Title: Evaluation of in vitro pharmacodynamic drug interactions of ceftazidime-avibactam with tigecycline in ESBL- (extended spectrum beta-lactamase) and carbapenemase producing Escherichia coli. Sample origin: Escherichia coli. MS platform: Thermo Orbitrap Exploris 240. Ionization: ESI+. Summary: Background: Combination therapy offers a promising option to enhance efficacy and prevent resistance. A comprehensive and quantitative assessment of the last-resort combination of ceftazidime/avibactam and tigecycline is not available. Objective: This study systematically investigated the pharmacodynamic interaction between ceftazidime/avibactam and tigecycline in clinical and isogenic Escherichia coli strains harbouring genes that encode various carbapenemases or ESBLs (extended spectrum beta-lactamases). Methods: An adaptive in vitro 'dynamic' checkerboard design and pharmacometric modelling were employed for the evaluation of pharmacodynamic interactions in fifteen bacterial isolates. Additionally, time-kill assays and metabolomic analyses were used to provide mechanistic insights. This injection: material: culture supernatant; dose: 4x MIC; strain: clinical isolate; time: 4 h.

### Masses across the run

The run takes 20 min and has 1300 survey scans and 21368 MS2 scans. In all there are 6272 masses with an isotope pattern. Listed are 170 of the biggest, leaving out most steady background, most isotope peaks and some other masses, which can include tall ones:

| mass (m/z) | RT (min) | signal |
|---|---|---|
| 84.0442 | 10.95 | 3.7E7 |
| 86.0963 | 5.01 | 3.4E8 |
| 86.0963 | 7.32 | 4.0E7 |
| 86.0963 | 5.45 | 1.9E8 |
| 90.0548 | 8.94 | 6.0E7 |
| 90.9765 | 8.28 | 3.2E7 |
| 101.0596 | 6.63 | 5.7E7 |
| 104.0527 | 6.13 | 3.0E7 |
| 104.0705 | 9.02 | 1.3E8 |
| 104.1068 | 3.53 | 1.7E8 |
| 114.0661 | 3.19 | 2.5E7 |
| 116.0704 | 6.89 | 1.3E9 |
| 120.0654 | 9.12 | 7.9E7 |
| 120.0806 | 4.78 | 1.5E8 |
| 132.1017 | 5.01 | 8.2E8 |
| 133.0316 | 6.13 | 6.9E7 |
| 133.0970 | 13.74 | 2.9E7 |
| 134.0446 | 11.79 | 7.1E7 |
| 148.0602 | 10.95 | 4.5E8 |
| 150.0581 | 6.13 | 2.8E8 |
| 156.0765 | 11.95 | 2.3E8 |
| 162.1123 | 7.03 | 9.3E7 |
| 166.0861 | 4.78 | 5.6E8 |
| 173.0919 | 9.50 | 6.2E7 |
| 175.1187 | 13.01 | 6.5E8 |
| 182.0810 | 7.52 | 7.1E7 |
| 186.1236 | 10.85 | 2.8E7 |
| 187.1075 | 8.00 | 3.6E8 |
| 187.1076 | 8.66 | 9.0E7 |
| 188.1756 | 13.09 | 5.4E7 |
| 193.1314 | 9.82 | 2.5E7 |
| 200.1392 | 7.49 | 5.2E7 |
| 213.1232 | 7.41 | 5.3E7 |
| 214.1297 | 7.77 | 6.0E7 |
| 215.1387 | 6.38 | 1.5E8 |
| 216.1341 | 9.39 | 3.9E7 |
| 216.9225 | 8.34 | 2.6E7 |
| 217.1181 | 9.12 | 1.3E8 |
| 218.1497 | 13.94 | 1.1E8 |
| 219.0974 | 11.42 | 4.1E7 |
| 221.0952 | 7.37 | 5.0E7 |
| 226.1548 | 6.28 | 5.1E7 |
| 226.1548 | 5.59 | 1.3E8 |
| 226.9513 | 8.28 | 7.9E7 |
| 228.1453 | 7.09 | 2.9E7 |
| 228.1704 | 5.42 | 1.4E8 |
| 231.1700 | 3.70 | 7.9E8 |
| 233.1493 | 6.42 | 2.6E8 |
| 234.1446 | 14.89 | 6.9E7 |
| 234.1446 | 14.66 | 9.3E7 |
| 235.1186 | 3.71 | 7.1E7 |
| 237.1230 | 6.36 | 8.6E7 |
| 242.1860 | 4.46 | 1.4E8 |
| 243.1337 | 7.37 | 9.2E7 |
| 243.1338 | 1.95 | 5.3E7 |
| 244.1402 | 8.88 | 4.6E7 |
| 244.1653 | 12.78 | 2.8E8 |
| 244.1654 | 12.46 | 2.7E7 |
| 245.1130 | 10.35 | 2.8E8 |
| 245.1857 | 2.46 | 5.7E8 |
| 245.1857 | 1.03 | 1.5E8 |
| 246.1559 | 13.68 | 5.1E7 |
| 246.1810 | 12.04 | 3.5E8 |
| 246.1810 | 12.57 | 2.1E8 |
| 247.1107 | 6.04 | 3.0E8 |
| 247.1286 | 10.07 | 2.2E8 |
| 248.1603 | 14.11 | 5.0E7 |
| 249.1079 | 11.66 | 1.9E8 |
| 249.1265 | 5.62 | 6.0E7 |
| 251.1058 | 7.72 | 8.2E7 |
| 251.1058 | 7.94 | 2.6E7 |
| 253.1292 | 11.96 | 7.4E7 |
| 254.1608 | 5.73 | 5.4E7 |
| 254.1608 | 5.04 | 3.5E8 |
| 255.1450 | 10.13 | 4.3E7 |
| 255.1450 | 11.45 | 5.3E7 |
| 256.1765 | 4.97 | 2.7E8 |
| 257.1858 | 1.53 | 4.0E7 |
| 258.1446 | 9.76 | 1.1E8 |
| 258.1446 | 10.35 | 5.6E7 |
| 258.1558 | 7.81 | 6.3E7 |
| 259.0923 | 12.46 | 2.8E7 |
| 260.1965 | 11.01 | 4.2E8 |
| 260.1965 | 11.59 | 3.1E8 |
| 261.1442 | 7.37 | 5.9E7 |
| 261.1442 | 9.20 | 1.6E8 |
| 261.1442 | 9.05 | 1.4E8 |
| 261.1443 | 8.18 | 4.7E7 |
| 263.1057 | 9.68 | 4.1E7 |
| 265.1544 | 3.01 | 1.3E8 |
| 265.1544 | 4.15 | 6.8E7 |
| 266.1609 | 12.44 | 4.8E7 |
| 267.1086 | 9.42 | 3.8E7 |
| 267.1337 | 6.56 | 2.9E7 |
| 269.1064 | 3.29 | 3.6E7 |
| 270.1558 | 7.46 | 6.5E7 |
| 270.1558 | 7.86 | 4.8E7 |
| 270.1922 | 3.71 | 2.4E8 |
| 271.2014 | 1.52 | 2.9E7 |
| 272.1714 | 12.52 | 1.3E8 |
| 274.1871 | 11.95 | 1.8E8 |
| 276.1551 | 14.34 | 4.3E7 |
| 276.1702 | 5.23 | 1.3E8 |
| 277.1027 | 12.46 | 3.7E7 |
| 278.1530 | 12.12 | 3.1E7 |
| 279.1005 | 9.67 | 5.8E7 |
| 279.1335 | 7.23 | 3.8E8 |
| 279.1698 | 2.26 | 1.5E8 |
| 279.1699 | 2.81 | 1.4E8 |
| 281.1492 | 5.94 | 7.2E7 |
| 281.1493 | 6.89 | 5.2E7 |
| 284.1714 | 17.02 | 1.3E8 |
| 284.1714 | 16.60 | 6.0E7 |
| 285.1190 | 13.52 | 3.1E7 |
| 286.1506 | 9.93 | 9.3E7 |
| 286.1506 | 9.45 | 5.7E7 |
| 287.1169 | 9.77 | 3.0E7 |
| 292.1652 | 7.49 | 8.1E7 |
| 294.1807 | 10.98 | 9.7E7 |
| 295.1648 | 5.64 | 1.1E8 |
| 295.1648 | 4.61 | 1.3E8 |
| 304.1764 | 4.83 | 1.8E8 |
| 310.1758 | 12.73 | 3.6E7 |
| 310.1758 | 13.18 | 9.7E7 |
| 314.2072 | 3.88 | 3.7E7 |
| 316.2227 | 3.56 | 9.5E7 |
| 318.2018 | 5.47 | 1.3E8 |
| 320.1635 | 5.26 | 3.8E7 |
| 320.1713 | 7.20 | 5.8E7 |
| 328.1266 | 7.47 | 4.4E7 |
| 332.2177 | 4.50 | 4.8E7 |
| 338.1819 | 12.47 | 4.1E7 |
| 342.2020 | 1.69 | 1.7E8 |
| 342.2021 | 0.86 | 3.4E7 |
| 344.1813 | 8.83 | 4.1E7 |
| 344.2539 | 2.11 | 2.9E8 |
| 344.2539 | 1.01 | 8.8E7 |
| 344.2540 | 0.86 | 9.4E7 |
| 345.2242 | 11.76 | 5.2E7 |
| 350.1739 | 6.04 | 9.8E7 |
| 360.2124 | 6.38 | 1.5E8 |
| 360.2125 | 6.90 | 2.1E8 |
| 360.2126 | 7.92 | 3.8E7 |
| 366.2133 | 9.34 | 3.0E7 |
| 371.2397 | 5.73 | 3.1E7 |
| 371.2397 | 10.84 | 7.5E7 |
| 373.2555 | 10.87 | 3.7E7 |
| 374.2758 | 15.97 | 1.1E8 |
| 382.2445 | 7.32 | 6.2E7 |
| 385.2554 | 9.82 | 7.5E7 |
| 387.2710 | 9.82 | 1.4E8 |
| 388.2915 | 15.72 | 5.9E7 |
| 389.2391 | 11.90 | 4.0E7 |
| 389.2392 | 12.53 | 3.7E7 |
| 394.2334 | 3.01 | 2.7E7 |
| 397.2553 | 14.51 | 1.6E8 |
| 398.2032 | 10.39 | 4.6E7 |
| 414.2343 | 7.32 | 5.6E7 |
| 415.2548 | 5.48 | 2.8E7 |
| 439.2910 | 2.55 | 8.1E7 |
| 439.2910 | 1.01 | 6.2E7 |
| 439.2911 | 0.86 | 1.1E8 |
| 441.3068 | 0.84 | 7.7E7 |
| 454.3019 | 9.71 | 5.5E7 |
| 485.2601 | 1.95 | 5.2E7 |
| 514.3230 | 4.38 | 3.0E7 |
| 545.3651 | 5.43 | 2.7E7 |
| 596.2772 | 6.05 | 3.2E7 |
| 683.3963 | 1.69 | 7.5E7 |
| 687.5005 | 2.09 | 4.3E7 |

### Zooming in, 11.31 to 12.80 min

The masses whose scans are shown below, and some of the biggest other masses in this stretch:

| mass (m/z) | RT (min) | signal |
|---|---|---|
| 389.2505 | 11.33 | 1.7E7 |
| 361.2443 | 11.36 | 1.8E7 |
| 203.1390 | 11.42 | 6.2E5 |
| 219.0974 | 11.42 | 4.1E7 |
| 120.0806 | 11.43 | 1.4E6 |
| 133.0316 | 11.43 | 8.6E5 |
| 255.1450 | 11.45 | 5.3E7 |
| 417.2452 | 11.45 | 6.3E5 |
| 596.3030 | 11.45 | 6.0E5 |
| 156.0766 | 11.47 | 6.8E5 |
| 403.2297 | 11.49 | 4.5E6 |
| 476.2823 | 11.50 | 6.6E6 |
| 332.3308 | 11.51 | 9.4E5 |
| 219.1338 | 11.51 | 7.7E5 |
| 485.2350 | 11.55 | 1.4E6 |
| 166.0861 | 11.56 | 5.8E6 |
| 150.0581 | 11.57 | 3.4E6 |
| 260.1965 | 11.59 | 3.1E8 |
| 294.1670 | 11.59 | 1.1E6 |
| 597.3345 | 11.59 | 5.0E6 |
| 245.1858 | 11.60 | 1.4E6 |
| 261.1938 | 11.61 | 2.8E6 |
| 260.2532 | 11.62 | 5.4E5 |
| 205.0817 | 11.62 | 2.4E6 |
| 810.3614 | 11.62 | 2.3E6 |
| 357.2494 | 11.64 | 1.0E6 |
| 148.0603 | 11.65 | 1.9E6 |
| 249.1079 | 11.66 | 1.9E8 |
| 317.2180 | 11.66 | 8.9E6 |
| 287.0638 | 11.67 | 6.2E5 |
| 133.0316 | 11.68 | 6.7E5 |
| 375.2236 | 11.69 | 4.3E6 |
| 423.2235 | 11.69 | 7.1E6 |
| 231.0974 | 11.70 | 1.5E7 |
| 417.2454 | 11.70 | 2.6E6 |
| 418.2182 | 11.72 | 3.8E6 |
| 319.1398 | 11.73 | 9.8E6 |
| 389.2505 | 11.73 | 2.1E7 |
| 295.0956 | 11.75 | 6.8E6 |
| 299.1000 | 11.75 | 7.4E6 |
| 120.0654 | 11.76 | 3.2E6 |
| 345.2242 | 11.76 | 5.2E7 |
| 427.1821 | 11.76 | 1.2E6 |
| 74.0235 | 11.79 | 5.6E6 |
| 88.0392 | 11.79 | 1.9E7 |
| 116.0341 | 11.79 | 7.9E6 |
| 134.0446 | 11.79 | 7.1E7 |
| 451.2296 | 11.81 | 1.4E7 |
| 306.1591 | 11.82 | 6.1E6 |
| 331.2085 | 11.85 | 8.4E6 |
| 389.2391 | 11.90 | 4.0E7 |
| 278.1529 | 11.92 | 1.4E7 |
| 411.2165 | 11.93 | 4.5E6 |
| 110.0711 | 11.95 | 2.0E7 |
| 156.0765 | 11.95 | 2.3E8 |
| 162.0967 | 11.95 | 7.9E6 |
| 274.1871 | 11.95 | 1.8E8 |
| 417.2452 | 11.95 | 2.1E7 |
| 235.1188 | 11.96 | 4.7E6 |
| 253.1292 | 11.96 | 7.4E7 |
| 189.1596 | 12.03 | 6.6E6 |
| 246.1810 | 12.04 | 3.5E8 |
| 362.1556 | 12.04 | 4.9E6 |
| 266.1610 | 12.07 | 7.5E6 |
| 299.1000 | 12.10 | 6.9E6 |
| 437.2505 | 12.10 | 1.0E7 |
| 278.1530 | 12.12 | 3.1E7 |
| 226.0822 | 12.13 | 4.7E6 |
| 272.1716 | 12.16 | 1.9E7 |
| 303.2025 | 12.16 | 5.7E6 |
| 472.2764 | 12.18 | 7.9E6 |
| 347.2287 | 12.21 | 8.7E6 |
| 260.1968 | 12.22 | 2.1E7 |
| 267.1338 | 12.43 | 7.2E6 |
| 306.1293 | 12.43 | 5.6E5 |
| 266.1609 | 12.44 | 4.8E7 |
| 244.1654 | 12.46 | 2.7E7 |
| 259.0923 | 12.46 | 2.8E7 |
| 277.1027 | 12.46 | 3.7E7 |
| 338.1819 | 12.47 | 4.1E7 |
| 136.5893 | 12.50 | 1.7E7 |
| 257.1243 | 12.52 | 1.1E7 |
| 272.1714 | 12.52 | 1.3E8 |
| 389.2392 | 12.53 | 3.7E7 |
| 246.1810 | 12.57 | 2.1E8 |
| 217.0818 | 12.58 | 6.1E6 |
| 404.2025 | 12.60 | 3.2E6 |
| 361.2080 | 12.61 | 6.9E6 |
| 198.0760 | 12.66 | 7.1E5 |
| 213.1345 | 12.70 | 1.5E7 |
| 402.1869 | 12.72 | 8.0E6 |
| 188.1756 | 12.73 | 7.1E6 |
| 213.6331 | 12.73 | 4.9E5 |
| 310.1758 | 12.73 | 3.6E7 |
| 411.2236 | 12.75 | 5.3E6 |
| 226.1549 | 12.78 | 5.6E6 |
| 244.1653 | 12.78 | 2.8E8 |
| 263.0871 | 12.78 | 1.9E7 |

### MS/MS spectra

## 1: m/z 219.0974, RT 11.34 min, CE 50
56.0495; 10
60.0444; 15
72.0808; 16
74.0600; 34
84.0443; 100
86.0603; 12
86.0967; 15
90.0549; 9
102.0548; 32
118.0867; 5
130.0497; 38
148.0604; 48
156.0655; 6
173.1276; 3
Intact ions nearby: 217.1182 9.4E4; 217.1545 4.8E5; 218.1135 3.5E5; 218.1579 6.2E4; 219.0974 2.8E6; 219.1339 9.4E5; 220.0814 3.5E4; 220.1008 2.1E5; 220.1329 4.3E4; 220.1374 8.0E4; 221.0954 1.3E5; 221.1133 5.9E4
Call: Tentatively Alanine glutamate, CC(N)C(=O)NC(CCC(=O)O)C(=O)O or a related isomer (C8H14N2O5, [M+H]+). (p = 0.68). Class: Carboxylic acids and derivatives.
Peak formulas, by exact mass:
- 56.0495 = C3H6N+
- 60.0444 = C2H6NO+
- 72.0808 = C4H10N+
- 74.0600 = C3H8NO+
- 84.0443 = C4H6NO+
- 86.0603 = C4H8NO+
- 86.0967 = C5H12N+
- 90.0549 = C3H8NO2+
- 102.0548 = C4H8NO2+
- 118.0867 = C5H12NO2+
- 130.0497 = C5H8NO3+
- 148.0604 = C5H10NO4+
- 156.0655 = C7H10NO3+

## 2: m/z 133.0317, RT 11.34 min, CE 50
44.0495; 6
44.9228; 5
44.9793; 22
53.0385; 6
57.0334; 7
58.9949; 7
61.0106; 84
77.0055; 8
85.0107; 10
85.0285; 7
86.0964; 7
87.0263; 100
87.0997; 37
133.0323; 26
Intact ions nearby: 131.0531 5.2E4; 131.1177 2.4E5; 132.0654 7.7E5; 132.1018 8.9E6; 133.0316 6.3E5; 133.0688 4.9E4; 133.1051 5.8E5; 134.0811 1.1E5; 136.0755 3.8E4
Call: C5H9O2S+; most likely C5H8O2S as [M+H]+. No structure assigned. (p = 0.73) The spectrum may be mixed.
Peak formulas, by exact mass:
- 44.9793 = CHS+
- 53.0385 = C4H5+
- 57.0334 = C3H5O+
- 58.9949 = C2H3S+
- 61.0106 = C2H5S+
- 77.0055 = C2H5OS+
- 85.0107 = C4H5S+
- 85.0285 = C4H5O2+
- 87.0263 = C4H7S+
- 133.0323 = C5H9O2S+ precursor
Structure candidates for C5H8O2S [M+H]+, most likely first:
- 0.19 3-methylsulfanyloxolan-2-one, CSC1CCOC1=O
- 0.81 other

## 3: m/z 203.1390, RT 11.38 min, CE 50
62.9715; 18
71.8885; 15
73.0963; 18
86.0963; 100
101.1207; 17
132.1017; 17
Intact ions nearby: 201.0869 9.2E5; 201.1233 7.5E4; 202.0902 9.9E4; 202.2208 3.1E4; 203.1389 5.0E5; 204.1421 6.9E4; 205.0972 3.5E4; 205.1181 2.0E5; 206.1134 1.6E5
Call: C9H19N2O3+; most likely C9H18N2O3 as [M+H]+. No structure assigned. (p = 0.73). Class: Carboxylic acids and derivatives.
Peak formulas, by exact mass:
- 86.0963 = C5H12N+
- 132.1017 = C6H14NO2+
Structure candidates for C9H18N2O3 [M+H]+, most likely first:
- 0.27 Ala-Ile, CCC(C)C(NC(=O)C(C)N)C(=O)O
- 0.07 Ala-Leu, CC(C)CC(NC(=O)C(C)N)C(=O)O
- 0.03 Leu-ala, CC(C)CC(N)C(=O)NC(C)C(=O)O
- 0.63 other

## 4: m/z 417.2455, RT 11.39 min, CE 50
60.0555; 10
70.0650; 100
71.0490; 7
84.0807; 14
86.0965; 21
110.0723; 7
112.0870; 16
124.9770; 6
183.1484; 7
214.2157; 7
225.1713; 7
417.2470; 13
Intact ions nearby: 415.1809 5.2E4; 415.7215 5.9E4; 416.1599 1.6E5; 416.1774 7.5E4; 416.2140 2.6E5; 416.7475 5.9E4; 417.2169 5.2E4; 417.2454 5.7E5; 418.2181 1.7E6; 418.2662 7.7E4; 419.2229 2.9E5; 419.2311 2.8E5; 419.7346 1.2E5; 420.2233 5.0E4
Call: Tentatively Arg-Ile-Glu, CCC(C)C(NC(=O)C(N)CCCN=C(N)N)C(=O)NC(CCC(=O)O)C(=O)O or a related isomer (C17H32N6O6, [M+H]+). (p = 0.51).
Peak formulas, by exact mass:
- 70.0650 = C4H8N+
- 71.0490 = C4H7O+
- 84.0807 = C5H10N+
- 86.0965 = C5H12N+
- 112.0870 = C5H10N3+
- 183.1484 = C10H19N2O+
- 214.2157 = C13H28NO+
- 225.1713 = C11H21N4O+
- 417.2470 = C17H33N6O6+ precursor

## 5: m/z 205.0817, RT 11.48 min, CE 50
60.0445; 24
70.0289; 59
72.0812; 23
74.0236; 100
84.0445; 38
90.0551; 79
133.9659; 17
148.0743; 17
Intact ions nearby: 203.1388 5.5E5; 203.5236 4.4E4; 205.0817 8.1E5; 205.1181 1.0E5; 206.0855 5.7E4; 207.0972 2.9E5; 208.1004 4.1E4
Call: C7H13N2O5+; most likely C7H12N2O5 as [M+H]+. No structure assigned. (p = 0.95).
Peak formulas, by exact mass:
- 60.0445 = C2H6NO+
- 70.0289 = C3H4NO+
- 72.0812 = C4H10N+
- 74.0236 = C2H4NO2+
- 84.0445 = C4H6NO+
- 90.0551 = C3H8NO2+
Structure candidates for C7H12N2O5 [M+H]+, most likely first:
- 0.38 beta-aspartyl-alanine, CC(NC(=O)CC(N)C(=O)O)C(=O)O
- 0.14 aspartylalanine, CC(NC(=O)C(N)CC(=O)O)C(=O)O
- 0.03 Ala-asp, CC(N)C(=O)NC(CC(=O)O)C(=O)O
- 0.45 other

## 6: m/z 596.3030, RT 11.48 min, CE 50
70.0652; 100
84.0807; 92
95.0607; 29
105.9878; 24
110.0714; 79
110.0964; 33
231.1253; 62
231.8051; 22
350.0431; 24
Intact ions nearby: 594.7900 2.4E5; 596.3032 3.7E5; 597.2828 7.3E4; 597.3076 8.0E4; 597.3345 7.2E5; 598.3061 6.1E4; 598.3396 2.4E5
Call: By mass alone: 110.0964 C7H12N+, 110.0714 C5H8N3+, 95.0607 C5H7N2+, 84.0807 C5H10N+, 70.0652 C4H8N+. Commonly read as 110.0714 (histidine immonium), 84.0807 (lysine or pipecolate immonium), 70.0652 (proline immonium), though other structures fit.

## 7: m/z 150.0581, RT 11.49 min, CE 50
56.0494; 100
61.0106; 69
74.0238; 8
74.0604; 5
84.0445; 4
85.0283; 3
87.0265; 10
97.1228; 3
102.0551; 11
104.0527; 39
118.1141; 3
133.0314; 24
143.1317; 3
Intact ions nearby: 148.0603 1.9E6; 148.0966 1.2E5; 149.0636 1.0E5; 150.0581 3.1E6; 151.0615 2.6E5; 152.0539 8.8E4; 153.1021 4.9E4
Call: [M+H]+, C5H11NO2S, CSCCC(N)C(=O)O, Methionine [level 2].
Peak formulas, by exact mass:
- 56.0494 = C3H6N+
- 61.0106 = C2H5S+
- 74.0238 = C2H4NO2+
- 74.0604 = C3H8NO+
- 84.0445 = C4H6NO+
- 85.0283 = C4H5O2+
- 87.0265 = C4H7S+
- 102.0551 = C4H8NO2+
- 104.0527 = C4H10NS+
- 133.0314 = C5H9O2S+

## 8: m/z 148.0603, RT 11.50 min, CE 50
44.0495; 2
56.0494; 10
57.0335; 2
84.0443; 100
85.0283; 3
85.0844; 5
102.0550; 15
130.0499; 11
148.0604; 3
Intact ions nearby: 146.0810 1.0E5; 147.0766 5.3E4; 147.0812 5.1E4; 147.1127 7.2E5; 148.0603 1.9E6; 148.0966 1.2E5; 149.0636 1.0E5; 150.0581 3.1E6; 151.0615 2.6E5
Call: Level 2: glutamic acid | C5H9NO4 | [M+H]+ | NC(CCC(=O)O)C(=O)O.
Peak formulas, by exact mass:
- 56.0494 = C3H6N+
- 84.0443 = C4H6NO+
- 85.0283 = C4H5O2+
- 102.0550 = C4H8NO2+
- 130.0499 = C5H8NO3+
- 148.0604 = C5H10NO4+ precursor

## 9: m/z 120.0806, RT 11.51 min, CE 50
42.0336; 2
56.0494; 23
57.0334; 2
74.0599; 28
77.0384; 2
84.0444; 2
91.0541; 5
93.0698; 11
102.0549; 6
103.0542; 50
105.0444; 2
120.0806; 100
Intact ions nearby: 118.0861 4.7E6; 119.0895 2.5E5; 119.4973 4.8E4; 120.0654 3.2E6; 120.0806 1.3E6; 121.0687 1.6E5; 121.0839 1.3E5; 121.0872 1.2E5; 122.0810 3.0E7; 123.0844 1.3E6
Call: The ion is C8H10N+. May be an in-source fragment. (p = 1.00).
Peak formulas, by exact mass:
- 56.0494 = C3H6N+
- 77.0384 = C6H5+
- 91.0541 = C7H7+
- 93.0698 = C7H9+
- 103.0542 = C8H7+
- 120.0806 = C8H10N+ precursor

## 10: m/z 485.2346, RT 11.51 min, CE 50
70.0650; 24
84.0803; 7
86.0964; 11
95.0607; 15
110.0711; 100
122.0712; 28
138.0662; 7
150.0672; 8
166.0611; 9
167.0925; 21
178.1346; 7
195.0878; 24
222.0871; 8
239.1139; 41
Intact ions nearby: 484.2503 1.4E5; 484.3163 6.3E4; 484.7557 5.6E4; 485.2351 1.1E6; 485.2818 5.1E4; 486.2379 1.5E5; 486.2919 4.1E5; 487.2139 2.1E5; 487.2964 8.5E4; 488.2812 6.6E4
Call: C20H33N6O8+; most likely C20H32N6O8 as [M+H]+. No structure assigned. (p = 0.99). Class: Polypeptides.
Peak formulas, by exact mass:
- 70.0650 = C4H8N+
- 84.0803 = C5H10N+
- 86.0964 = C5H12N+
- 95.0607 = C5H7N2+
- 110.0711 = C5H8N3+
- 122.0712 = C6H8N3+
- 138.0662 = C6H8N3O+
- 166.0611 = C7H8N3O2+
- 167.0925 = C7H11N4O+
- 178.1346 = C10H16N3+
- 195.0878 = C8H11N4O2+
- 222.0871 = C10H12N3O3+
- 239.1139 = C10H15N4O3+

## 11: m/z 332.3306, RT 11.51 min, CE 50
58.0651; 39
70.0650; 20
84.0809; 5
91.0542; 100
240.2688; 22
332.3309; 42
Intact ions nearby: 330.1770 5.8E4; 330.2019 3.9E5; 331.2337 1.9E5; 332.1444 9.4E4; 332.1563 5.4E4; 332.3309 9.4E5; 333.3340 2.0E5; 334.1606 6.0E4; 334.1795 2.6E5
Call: The ion is C23H42N+. (p = 1.00). Class: Benzene and substituted derivatives.
Peak formulas, by exact mass:
- 58.0651 = C3H8N+
- 70.0650 = C4H8N+
- 84.0809 = C5H10N+
- 91.0542 = C7H7+
- 240.2688 = C16H34N+
- 332.3309 = C23H42N+ precursor

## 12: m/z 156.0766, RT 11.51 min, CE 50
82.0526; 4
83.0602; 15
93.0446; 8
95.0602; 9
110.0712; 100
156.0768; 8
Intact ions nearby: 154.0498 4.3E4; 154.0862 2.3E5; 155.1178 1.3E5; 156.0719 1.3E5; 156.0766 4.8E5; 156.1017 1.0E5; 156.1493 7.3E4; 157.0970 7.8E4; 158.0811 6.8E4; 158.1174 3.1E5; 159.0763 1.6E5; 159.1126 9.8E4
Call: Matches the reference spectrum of histidine. Formula C6H9N3O2, ion [M+H]+, structure NC(Cc1cnc[nH]1)C(=O)O.
Peak formulas, by exact mass:
- 83.0602 = C4H7N2+ (piece *Cc1cnc[nH]1)
- 93.0446 = C5H5N2+
- 95.0602 = C5H7N2+
- 110.0712 = C5H8N3+ histidine immonium
- 156.0768 = C6H10N3O2+ precursor

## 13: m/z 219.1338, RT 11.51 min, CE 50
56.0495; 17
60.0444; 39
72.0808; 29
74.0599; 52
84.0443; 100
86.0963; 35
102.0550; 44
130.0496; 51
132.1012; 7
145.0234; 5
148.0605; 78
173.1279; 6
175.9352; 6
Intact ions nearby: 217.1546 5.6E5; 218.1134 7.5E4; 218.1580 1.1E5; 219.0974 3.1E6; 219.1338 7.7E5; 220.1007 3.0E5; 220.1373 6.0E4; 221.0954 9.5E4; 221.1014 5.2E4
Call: C9H19N2O4+; most likely C9H18N2O4 as [M+H]+. No structure assigned. (p = 0.98).
Peak formulas, by exact mass:
- 56.0495 = C3H6N+
- 60.0444 = C2H6NO+
- 72.0808 = C4H10N+
- 74.0599 = C3H8NO+
- 84.0443 = C4H6NO+
- 86.0963 = C5H12N+
- 102.0550 = C4H8NO2+
- 130.0496 = C5H8NO3+
- 132.1012 = C6H14NO2+
- 148.0605 = C5H10NO4+
- 173.1279 = C8H17N2O2+

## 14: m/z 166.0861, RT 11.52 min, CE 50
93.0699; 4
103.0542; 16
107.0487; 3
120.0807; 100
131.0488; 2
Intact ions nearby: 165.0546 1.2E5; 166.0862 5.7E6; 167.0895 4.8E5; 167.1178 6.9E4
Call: C9H11NO2, seen as [M+H]+. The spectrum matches Phenylalanine, NC(Cc1ccccc1)C(=O)O (MSI level 2).
Peak formulas, by exact mass:
- 93.0699 = C7H9+
- 103.0542 = C8H7+
- 107.0487 = C7H7O+
- 120.0807 = C8H10N+
- 131.0488 = C9H7O+

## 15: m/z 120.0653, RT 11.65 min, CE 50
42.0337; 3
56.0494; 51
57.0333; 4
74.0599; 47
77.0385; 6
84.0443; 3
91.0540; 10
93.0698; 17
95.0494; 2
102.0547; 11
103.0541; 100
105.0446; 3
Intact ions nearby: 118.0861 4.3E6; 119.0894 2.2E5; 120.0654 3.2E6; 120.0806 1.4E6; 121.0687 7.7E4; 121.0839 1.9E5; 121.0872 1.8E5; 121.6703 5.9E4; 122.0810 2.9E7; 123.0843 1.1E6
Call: C4H10NO3+; most likely C4H9NO3 as [M+H]+. No structure assigned.

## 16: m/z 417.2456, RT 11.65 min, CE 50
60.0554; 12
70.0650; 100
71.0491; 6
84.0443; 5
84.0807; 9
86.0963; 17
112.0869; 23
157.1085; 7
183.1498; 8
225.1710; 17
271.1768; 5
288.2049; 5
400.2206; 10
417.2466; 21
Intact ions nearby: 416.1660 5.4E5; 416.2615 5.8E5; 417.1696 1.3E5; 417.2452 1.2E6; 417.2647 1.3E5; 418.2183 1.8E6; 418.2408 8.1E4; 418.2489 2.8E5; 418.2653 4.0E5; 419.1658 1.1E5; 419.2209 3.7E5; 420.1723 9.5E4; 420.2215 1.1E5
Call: Tentatively Arg-Ile-Glu, CCC(C)C(NC(=O)C(N)CCCN=C(N)N)C(=O)NC(CCC(=O)O)C(=O)O or a related isomer (C17H32N6O6, [M+H]+). (p = 0.51).
Peak formulas, by exact mass:
- 70.0650 = C4H8N+
- 71.0491 = C4H7O+
- 84.0443 = C4H6NO+
- 84.0807 = C5H10N+
- 86.0963 = C5H12N+
- 112.0869 = C5H10N3+
- 157.1085 = C6H13N4O+
- 183.1498 = C10H19N2O+
- 225.1710 = C11H21N4O+
- 271.1768 = C12H23N4O3+
- 417.2466 = C17H33N6O6+ precursor
Structure candidates for C17H32N6O6 [M+H]+, most likely first:
- 0.10 Arg-Ile-Glu, CCC(C)C(NC(=O)C(N)CCCN=C(N)N)C(=O)NC(CCC(=O)O)C(=O)O
- 0.90 other

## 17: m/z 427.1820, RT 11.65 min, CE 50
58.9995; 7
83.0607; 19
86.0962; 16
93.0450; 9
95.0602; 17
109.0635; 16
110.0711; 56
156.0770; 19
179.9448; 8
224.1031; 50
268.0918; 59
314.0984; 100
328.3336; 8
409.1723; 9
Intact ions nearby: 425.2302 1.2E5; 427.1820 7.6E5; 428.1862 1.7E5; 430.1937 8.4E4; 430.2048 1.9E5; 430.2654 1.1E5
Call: Neutral losses: C8H13NO5 to 224.1031. By mass alone: 156.0770 C6H10N3O2+, 110.0711 C5H8N3+, 95.0602 C5H7N2+, 93.0450 C5H5N2+, 86.0962 C5H12N+, 83.0607 C4H7N2+. Commonly read as 110.0711 (histidine immonium), 86.0962 (leucine or isoleucine immonium), though other structures fit.

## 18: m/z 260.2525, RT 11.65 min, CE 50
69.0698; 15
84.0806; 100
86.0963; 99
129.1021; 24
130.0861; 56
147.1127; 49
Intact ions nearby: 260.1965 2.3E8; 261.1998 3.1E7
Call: No annotation. The spectrum may be mixed.

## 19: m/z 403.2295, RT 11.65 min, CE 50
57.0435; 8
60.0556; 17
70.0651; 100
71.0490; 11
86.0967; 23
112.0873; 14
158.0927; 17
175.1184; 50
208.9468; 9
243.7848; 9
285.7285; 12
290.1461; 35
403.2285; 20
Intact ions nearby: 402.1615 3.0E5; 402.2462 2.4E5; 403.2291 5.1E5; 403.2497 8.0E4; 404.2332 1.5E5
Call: Tentatively leucylaspartylarginine, CC(C)CC(N)C(=O)NC(CC(=O)O)C(=O)NC(CCCN=C(N)N)C(=O)O or a related isomer (C16H30N6O6, [M+H]+). (p = 0.52).
Peak formulas, by exact mass:
- 70.0651 = C4H8N+
- 71.0490 = C4H7O+
- 86.0967 = C5H12N+
- 112.0873 = C5H10N3+
- 158.0927 = C6H12N3O2+
- 175.1184 = C6H15N4O2+
- 290.1461 = C10H20N5O5+
- 403.2285 = C16H31N6O6+ precursor

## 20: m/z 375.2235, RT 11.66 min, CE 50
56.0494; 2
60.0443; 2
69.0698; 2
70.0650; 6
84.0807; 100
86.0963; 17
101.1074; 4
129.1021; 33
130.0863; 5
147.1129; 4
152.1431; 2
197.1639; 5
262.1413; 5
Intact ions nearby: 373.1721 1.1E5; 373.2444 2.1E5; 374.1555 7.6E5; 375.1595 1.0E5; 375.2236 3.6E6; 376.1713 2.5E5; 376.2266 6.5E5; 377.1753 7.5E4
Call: C16H31N4O6+; most likely C16H30N4O6 as [M+H]+. No structure assigned. (p = 0.98).
Peak formulas, by exact mass:
- 70.0650 = C4H8N+
- 84.0807 = C5H10N+
- 86.0963 = C5H12N+
- 129.1021 = C6H13N2O+
- 130.0863 = C6H12NO2+
- 197.1639 = C11H21N2O+
Structure candidates for C16H30N4O6 [M+H]+, most likely first:
- 0.24 isoleucylaspartyllysine, CCC(C)C(N)C(=O)NC(CC(=O)O)C(=O)NC(CCCCN)C(=O)O
- 0.07 leucylaspartyllysine, CC(C)CC(N)C(=O)NC(CC(=O)O)C(=O)NC(CCCCN)C(=O)O
- 0.69 other

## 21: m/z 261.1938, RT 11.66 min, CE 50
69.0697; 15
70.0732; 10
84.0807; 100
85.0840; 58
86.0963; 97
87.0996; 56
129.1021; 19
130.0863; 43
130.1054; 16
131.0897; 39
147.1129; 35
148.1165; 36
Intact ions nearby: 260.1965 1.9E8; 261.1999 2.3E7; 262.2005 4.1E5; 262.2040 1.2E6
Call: By mass alone: 147.1129 C6H15N2O2+, 130.0863 C6H12NO2+, 129.1021 C6H13N2O+, 86.0963 C5H12N+, 84.0807 C5H10N+, 69.0697 C5H9+. Commonly read as 86.0963 (leucine or isoleucine immonium), 84.0807 (lysine or pipecolate immonium), though other structures fit. The spectrum may be mixed.

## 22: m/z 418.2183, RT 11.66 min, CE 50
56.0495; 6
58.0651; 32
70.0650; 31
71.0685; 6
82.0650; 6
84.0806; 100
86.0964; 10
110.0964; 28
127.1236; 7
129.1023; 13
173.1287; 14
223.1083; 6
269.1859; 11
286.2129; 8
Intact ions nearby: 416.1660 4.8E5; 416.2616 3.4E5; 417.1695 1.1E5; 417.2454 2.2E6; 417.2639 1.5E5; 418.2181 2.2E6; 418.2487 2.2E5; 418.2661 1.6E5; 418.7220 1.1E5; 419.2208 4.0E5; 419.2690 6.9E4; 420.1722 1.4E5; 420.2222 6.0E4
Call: Ranked ion formulas (unconfirmed): C18H32N3O8+, score 0.67. If right, neutral C18H31N3O8, [M+H]+. Under C18H32N3O8+: assigned product ions: 286.2129 C14H28N3O3+, 269.1859 C14H25N2O3+, 223.1083 C11H15N2O3+, 173.1287 C8H17N2O2+, 129.1023 C6H13N2O+, 127.1236 C7H15N2+, 110.0964 C7H12N+, 86.0964 C5H12N+, 84.0806 C5H10N+, 82.0650 C5H8N+, 70.0650 C4H8N+, 58.0651 C3H8N+, 56.0495 C3H6N+.

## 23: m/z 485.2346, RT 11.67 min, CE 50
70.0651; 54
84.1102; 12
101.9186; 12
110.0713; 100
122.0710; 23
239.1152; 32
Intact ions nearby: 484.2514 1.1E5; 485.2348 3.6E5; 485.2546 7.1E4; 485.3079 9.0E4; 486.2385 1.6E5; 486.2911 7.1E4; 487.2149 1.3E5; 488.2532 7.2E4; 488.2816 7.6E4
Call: The ion is C20H33N6O8+. This scan alone may not settle the call. (p = 0.97).
Peak formulas, by exact mass:
- 70.0651 = C4H8N+
- 110.0713 = C5H8N3+
- 122.0710 = C6H8N3+
- 239.1152 = C12H17NO4+•

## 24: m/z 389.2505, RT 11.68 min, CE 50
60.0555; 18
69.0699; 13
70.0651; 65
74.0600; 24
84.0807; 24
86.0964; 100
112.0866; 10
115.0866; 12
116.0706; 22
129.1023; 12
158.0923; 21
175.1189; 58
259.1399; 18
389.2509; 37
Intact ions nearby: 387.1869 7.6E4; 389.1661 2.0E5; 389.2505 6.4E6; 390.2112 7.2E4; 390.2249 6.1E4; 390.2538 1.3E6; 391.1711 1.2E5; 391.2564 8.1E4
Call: Tentatively Ile-Thr-Arg, CCC(C)C(N)C(=O)NC(C(=O)NC(CCCN=C(N)N)C(=O)O)C(C)O or a related isomer (C16H32N6O5, [M+H]+). (p = 0.52).
Peak formulas, by exact mass:
- 69.0699 = C5H9+
- 70.0651 = C4H8N+
- 74.0600 = C3H8NO+
- 84.0807 = C5H10N+
- 86.0964 = C5H12N+
- 112.0866 = C5H10N3+
- 115.0866 = C5H11N2O+
- 116.0706 = C5H10NO2+
- 129.1023 = C6H13N2O+
- 158.0923 = C6H12N3O2+
- 175.1189 = C6H15N4O2+
- 259.1399 = C10H19N4O4+
- 389.2509 = C16H33N6O5+ precursor
Structure candidates for C16H32N6O5 [M+H]+, most likely first:
- 0.33 Ile-Thr-Arg, CCC(C)C(N)C(=O)NC(C(=O)NC(CCCN=C(N)N)C(=O)O)C(C)O
- 0.03 leucylthreonylarginine, CC(C)CC(N)C(=O)NC(C(=O)NC(CCCN=C(N)N)C(=O)O)C(C)O
- 0.64 other

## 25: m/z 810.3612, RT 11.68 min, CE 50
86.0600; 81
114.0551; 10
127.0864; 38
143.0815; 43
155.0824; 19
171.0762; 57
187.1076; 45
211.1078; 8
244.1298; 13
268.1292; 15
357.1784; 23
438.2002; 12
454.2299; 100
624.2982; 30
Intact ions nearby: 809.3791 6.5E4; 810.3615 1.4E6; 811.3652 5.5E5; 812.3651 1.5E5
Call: C34H52N9O14+; most likely C34H51N9O14 as [M+H]+. No structure assigned. (p = 0.76).
Peak formulas, by exact mass:
- 86.0600 = C4H8NO+
- 114.0551 = C5H8NO2+
- 127.0864 = C6H11N2O+
- 143.0815 = C6H11N2O2+
- 171.0762 = C7H11N2O3+
- 187.1076 = C8H15N2O3+
- 211.1078 = C10H15N2O3+
- 268.1292 = C12H18N3O4+
- 357.1784 = C16H21N8O2+
- 438.2002 = C20H24N9O3+
Structure candidates for C34H51N9O14 [M+H]+, most likely first:
- 0.14 CC(NC(=O)C1CCCN1C(=O)CNC(=O)C1CC(O)CN1C(=O)C1CCCN1C(=O)CNC(=O)C1CC(O)CN1C(=O)C(CCC(=O)O)NC(=O)CN)C(=O)O (in silico)
- 0.86 other

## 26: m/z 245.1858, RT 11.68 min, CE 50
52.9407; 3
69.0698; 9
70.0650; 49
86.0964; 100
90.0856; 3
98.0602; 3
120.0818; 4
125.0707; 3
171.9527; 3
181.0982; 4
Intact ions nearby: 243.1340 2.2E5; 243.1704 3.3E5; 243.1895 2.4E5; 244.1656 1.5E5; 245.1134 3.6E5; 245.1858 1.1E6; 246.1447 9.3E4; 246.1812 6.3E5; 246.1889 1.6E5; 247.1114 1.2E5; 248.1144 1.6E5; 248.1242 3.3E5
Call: Tentatively H-Leu-Ile-OH, CCC(C)C(NC(=O)C(N)CC(C)C)C(=O)O or a related isomer (C12H24N2O3, [M+H]+). (p = 0.57). Class: Carboxylic acids and derivatives.
Peak formulas, by exact mass:
- 69.0698 = C5H9+
- 70.0650 = C4H8N+
- 86.0964 = C5H12N+

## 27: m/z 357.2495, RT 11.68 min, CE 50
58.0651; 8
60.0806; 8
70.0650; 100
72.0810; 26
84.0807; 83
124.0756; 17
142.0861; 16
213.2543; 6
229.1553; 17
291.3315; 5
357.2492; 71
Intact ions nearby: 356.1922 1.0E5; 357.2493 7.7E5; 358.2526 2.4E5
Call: C17H33N4O4+; most likely C17H32N4O4 as [M+H]+. No structure assigned. (p = 0.74).
Peak formulas, by exact mass:
- 58.0651 = C3H8N+
- 60.0806 = C3H10N+
- 70.0650 = C4H8N+
- 72.0810 = C4H10N+
- 84.0807 = C5H10N+
- 124.0756 = C7H10NO+
- 142.0861 = C7H12NO2+
- 229.1553 = C11H21N2O3+
- 357.2492 = C17H33N4O4+ precursor

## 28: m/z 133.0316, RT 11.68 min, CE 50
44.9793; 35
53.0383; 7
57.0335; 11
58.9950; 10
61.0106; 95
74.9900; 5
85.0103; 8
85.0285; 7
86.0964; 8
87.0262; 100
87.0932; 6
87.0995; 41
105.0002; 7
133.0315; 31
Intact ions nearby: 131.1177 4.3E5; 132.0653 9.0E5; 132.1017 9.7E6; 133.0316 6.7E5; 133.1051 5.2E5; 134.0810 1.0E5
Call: C5H9O2S+; most likely C5H8O2S as [M+H]+. No structure assigned. (p = 0.73).
Peak formulas, by exact mass:
- 44.9793 = CHS+
- 53.0383 = C4H5+
- 57.0335 = C3H5O+
- 58.9950 = C2H3S+
- 61.0106 = C2H5S+
- 74.9900 = C2H3OS+
- 85.0103 = C4H5S+
- 85.0285 = C4H5O2+
- 87.0262 = C4H7S+
- 105.0002 = C3H5O2S+
- 133.0315 = C5H9O2S+ precursor
Structure candidates for C5H8O2S [M+H]+, most likely first:
- 0.19 3-methylsulfanyloxolan-2-one, CSC1CCOC1=O
- 0.81 other

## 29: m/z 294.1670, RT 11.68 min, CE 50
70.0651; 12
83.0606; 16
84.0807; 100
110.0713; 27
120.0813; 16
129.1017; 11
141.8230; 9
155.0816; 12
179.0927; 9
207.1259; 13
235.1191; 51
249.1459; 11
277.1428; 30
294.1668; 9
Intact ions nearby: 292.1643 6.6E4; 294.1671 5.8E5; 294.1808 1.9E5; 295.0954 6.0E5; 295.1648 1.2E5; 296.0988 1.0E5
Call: Ion formula probably C12H20N7O2+. (p = 0.62).
Peak formulas, by exact mass:
- 70.0651 = C4H8N+
- 83.0606 = C4H7N2+
- 84.0807 = C5H10N+
- 110.0713 = C5H8N3+
- 120.0813 = C8H10N+
- 129.1017 = C6H13N2O+
- 155.0816 = C7H11N2O2+
- 179.0927 = C8H11N4O+
- 235.1191 = C11H15N4O2+
- 249.1459 = C11H17N6O+
- 294.1668 = C12H20N7O2+ precursor

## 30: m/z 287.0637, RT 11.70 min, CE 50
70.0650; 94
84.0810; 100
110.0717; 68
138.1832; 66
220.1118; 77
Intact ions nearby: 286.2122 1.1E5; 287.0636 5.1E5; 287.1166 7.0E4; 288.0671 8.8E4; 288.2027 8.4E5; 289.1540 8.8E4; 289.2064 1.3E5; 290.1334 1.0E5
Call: C9H16KN2O6+; most likely C9H16N2O6 as [M+K]+. No structure assigned. This ion alone may not settle the call. (p = 0.93).
Peak formulas, by exact mass:
- 70.0650 = C4H8N+
- 84.0810 = C5H10N+

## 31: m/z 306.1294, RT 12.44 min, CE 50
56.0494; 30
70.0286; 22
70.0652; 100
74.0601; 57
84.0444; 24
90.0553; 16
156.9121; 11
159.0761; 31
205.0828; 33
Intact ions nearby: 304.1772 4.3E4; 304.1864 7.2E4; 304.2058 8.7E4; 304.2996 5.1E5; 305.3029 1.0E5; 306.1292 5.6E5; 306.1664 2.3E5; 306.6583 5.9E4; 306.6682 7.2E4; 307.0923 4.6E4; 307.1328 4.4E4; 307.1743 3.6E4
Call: C11H20N3O7+; most likely C11H19N3O7 as [M+H]+. No structure assigned. (p = 0.99).
Peak formulas, by exact mass:
- 56.0494 = C3H6N+
- 70.0286 = C3H4NO+
- 70.0652 = C4H8N+
- 74.0601 = C3H8NO+
- 84.0444 = C4H6NO+
- 90.0553 = C3H8NO2+
- 159.0761 = C6H11N2O3+

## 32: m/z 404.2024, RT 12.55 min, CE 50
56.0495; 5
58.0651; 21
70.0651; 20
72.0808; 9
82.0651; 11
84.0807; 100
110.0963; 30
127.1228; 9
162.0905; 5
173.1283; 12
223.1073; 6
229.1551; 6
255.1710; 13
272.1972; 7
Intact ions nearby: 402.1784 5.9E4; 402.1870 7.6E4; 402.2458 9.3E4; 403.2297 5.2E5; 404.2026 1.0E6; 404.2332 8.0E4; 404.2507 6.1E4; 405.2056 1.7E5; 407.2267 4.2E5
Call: Formula only (level 4): ion C17H30N3O8+; adduct uncertain.
Peak formulas, by exact mass:
- 56.0495 = C3H6N+
- 58.0651 = C3H8N+
- 70.0651 = C4H8N+
- 72.0808 = C4H10N+
- 82.0651 = C5H8N+
- 84.0807 = C5H10N+
- 110.0963 = C7H12N+
- 127.1228 = C7H15N2+
- 162.0905 = C10H12NO+
- 173.1283 = C8H17N2O2+
- 223.1073 = C11H15N2O3+
- 229.1551 = C11H21N2O3+
- 255.1710 = C13H23N2O3+
- 272.1972 = C13H26N3O3+

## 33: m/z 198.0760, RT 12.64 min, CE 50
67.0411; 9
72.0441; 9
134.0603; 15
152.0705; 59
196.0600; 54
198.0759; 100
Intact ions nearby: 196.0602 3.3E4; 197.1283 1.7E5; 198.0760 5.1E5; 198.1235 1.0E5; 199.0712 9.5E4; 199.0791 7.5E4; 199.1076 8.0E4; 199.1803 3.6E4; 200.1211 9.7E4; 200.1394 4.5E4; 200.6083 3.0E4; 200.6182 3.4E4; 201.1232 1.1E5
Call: C9H12NO4+; most likely C9H11NO4 as [M+H]+. No structure assigned. (p = 0.81).
Peak formulas, by exact mass:
- 72.0441 = C3H6NO+
- 134.0603 = C8H8NO+
- 152.0705 = C8H10NO2+
- 198.0759 = C9H12NO4+ precursor
Structure candidates for C9H11NO4 [M+H]+, most likely first:
- 0.16 dopa, NC(Cc1ccc(O)c(O)c1)C(=O)O
- 0.06 2-(4-hydroxy-3,5-dimethyl-6-oxo-1H-pyridin-2-yl)acetic acid, Cc1c(O)nc(CC(=O)O)c(C)c1O
- 0.05 3-hydroxy-2-(4-hydroxyanilino)propanoic acid, O=C(O)C(CO)Nc1ccc(O)cc1
- 0.73 other

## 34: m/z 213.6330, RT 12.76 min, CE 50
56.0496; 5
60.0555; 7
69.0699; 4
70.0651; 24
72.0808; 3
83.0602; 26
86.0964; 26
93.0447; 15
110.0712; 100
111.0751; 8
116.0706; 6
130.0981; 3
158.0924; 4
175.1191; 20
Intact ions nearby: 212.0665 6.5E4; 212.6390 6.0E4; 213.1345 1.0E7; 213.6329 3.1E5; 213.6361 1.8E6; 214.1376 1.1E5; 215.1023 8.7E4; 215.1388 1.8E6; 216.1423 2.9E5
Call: Not annotated. The spectrum may be mixed.

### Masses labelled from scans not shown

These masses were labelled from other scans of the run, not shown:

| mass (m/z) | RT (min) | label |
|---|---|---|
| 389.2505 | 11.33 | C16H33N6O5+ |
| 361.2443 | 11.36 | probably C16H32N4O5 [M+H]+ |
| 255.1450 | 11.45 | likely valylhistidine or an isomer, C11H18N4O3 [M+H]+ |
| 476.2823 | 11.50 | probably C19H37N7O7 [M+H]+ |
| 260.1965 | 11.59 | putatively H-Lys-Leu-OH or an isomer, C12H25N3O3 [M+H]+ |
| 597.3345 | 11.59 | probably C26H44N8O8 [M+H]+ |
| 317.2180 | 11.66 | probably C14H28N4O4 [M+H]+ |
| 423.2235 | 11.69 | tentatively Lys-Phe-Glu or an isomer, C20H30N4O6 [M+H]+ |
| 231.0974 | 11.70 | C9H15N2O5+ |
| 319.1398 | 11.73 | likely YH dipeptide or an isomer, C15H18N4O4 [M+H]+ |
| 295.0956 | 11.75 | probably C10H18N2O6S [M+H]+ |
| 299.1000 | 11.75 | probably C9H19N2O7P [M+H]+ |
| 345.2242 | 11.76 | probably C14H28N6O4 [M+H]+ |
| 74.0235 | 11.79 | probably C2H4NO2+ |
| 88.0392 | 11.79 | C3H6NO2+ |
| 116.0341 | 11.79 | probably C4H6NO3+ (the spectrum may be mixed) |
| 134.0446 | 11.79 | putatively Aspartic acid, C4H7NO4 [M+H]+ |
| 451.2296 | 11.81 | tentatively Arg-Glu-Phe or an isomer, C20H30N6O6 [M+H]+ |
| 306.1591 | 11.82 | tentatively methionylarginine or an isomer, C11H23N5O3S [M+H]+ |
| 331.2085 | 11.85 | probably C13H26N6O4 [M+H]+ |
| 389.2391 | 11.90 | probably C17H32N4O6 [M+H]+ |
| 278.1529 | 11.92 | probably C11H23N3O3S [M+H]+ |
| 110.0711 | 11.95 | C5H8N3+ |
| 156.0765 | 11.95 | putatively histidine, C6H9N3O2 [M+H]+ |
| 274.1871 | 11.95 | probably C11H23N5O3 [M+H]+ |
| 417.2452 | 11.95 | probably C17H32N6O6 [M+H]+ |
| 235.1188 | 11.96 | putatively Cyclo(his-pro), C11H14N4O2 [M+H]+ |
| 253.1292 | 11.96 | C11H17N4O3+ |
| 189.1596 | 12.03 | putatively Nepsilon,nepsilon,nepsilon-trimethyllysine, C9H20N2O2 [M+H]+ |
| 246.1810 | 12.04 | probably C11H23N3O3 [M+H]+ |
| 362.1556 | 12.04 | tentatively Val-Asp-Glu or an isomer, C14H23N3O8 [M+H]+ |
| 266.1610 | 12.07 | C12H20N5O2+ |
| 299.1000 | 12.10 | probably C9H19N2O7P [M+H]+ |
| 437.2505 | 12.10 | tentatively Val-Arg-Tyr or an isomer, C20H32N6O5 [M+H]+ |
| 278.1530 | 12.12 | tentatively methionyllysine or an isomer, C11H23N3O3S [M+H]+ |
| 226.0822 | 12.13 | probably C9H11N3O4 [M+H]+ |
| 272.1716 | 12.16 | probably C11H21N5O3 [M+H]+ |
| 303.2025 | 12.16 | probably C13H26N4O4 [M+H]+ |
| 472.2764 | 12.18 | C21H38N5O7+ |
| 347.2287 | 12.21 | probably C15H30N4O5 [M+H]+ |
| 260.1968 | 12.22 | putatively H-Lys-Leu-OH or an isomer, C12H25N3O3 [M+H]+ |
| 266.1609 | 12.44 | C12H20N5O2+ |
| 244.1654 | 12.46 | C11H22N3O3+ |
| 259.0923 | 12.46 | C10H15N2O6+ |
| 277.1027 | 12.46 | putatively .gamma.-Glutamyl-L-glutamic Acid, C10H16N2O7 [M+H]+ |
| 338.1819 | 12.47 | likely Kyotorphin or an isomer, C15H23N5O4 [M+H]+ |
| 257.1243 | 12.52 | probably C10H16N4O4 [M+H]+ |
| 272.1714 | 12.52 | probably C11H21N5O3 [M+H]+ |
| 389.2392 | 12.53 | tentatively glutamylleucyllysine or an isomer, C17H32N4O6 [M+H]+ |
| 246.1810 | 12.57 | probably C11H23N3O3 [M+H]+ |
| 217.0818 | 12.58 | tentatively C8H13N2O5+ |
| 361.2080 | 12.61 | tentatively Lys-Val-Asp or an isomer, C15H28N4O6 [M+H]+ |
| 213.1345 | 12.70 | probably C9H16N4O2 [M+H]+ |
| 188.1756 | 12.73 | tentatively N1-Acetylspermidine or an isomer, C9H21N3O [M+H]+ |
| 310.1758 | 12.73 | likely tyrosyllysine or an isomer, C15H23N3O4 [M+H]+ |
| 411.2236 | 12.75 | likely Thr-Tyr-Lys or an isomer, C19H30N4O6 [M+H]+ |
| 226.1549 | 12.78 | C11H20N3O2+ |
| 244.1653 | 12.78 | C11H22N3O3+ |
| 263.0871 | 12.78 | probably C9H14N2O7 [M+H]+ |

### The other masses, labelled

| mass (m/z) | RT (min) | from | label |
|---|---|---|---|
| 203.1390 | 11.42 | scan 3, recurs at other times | probably C9H18N2O3 [M+H]+ (perhaps background, or a peak's tail) |
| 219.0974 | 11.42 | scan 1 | tentatively Alanine glutamate or an isomer, C8H14N2O5 [M+H]+ |
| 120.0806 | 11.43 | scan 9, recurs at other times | C8H10N+ (perhaps background, or a peak's tail) |
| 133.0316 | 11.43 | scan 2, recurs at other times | probably C5H8O2S [M+H]+ (the spectrum may be mixed) (perhaps background, or a peak's tail) |
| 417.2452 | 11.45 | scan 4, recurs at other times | tentatively Arg-Ile-Glu or an isomer, C17H32N6O6 [M+H]+ (perhaps background, or a peak's tail) |
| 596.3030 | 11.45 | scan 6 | unlabelled |
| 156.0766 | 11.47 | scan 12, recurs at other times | putatively histidine, C6H9N3O2 [M+H]+ (perhaps background, or a peak's tail) |
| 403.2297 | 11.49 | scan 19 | tentatively leucylaspartylarginine or an isomer, C16H30N6O6 [M+H]+ |
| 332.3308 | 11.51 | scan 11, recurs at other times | C23H42N+ (perhaps background, or a peak's tail) |
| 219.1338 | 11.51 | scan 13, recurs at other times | probably C9H18N2O4 [M+H]+ (perhaps background, or a peak's tail) |
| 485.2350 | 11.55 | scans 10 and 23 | probably C20H32N6O8 [M+H]+ |
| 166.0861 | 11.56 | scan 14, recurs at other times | putatively Phenylalanine, C9H11NO2 [M+H]+ (perhaps background, or a peak's tail) |
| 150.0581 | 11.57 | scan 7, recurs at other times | putatively Methionine, C5H11NO2S [M+H]+ (perhaps background, or a peak's tail) |
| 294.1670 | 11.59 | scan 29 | tentatively C12H20N7O2+ |
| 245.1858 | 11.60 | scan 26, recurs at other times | tentatively H-Leu-Ile-OH or an isomer, C12H24N2O3 [M+H]+ (perhaps background, or a peak's tail) |
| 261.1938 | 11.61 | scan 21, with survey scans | probably an isotope peak of 260.1965 |
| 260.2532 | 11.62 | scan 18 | unlabelled |
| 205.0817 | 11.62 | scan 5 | probably C7H12N2O5 [M+H]+ |
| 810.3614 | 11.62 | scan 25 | probably C34H51N9O14 [M+H]+ |
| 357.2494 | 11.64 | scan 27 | probably C17H32N4O4 [M+H]+ |
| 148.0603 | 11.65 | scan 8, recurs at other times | putatively glutamic acid, C5H9NO4 [M+H]+ (perhaps background, or a peak's tail) |
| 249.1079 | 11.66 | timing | probably [M+H]+ of the molecule that gives 287.0638 (C9H16N2O6) |
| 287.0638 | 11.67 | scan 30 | probably C9H16N2O6 [M+K]+ |
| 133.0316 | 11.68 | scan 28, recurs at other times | probably C5H8O2S [M+H]+ (perhaps background, or a peak's tail) |
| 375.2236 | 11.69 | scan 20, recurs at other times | probably C16H30N4O6 [M+H]+ (perhaps background, or a peak's tail) |
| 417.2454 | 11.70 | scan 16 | tentatively Arg-Ile-Glu or an isomer, C17H32N6O6 [M+H]+ |
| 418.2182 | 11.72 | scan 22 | unlabelled |
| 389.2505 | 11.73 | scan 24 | tentatively Ile-Thr-Arg or an isomer, C16H32N6O5 [M+H]+ |
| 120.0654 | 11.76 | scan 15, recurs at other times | probably C4H9NO3 [M+H]+ (perhaps background, or a peak's tail) |
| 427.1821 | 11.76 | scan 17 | unlabelled |
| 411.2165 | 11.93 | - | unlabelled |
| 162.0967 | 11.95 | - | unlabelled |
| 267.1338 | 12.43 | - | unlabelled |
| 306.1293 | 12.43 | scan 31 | probably C11H19N3O7 [M+H]+ |
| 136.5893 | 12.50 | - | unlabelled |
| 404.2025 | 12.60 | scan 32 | C17H30N3O8+ |
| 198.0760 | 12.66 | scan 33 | probably C9H11NO4 [M+H]+ |
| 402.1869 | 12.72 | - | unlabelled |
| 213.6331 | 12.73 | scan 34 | unlabelled |

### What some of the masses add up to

- At 11.67 min, 2 masses probably come from one molecule, C9H16N2O6: 287.0638 [M+K]+ and 249.1079 [M+H]+.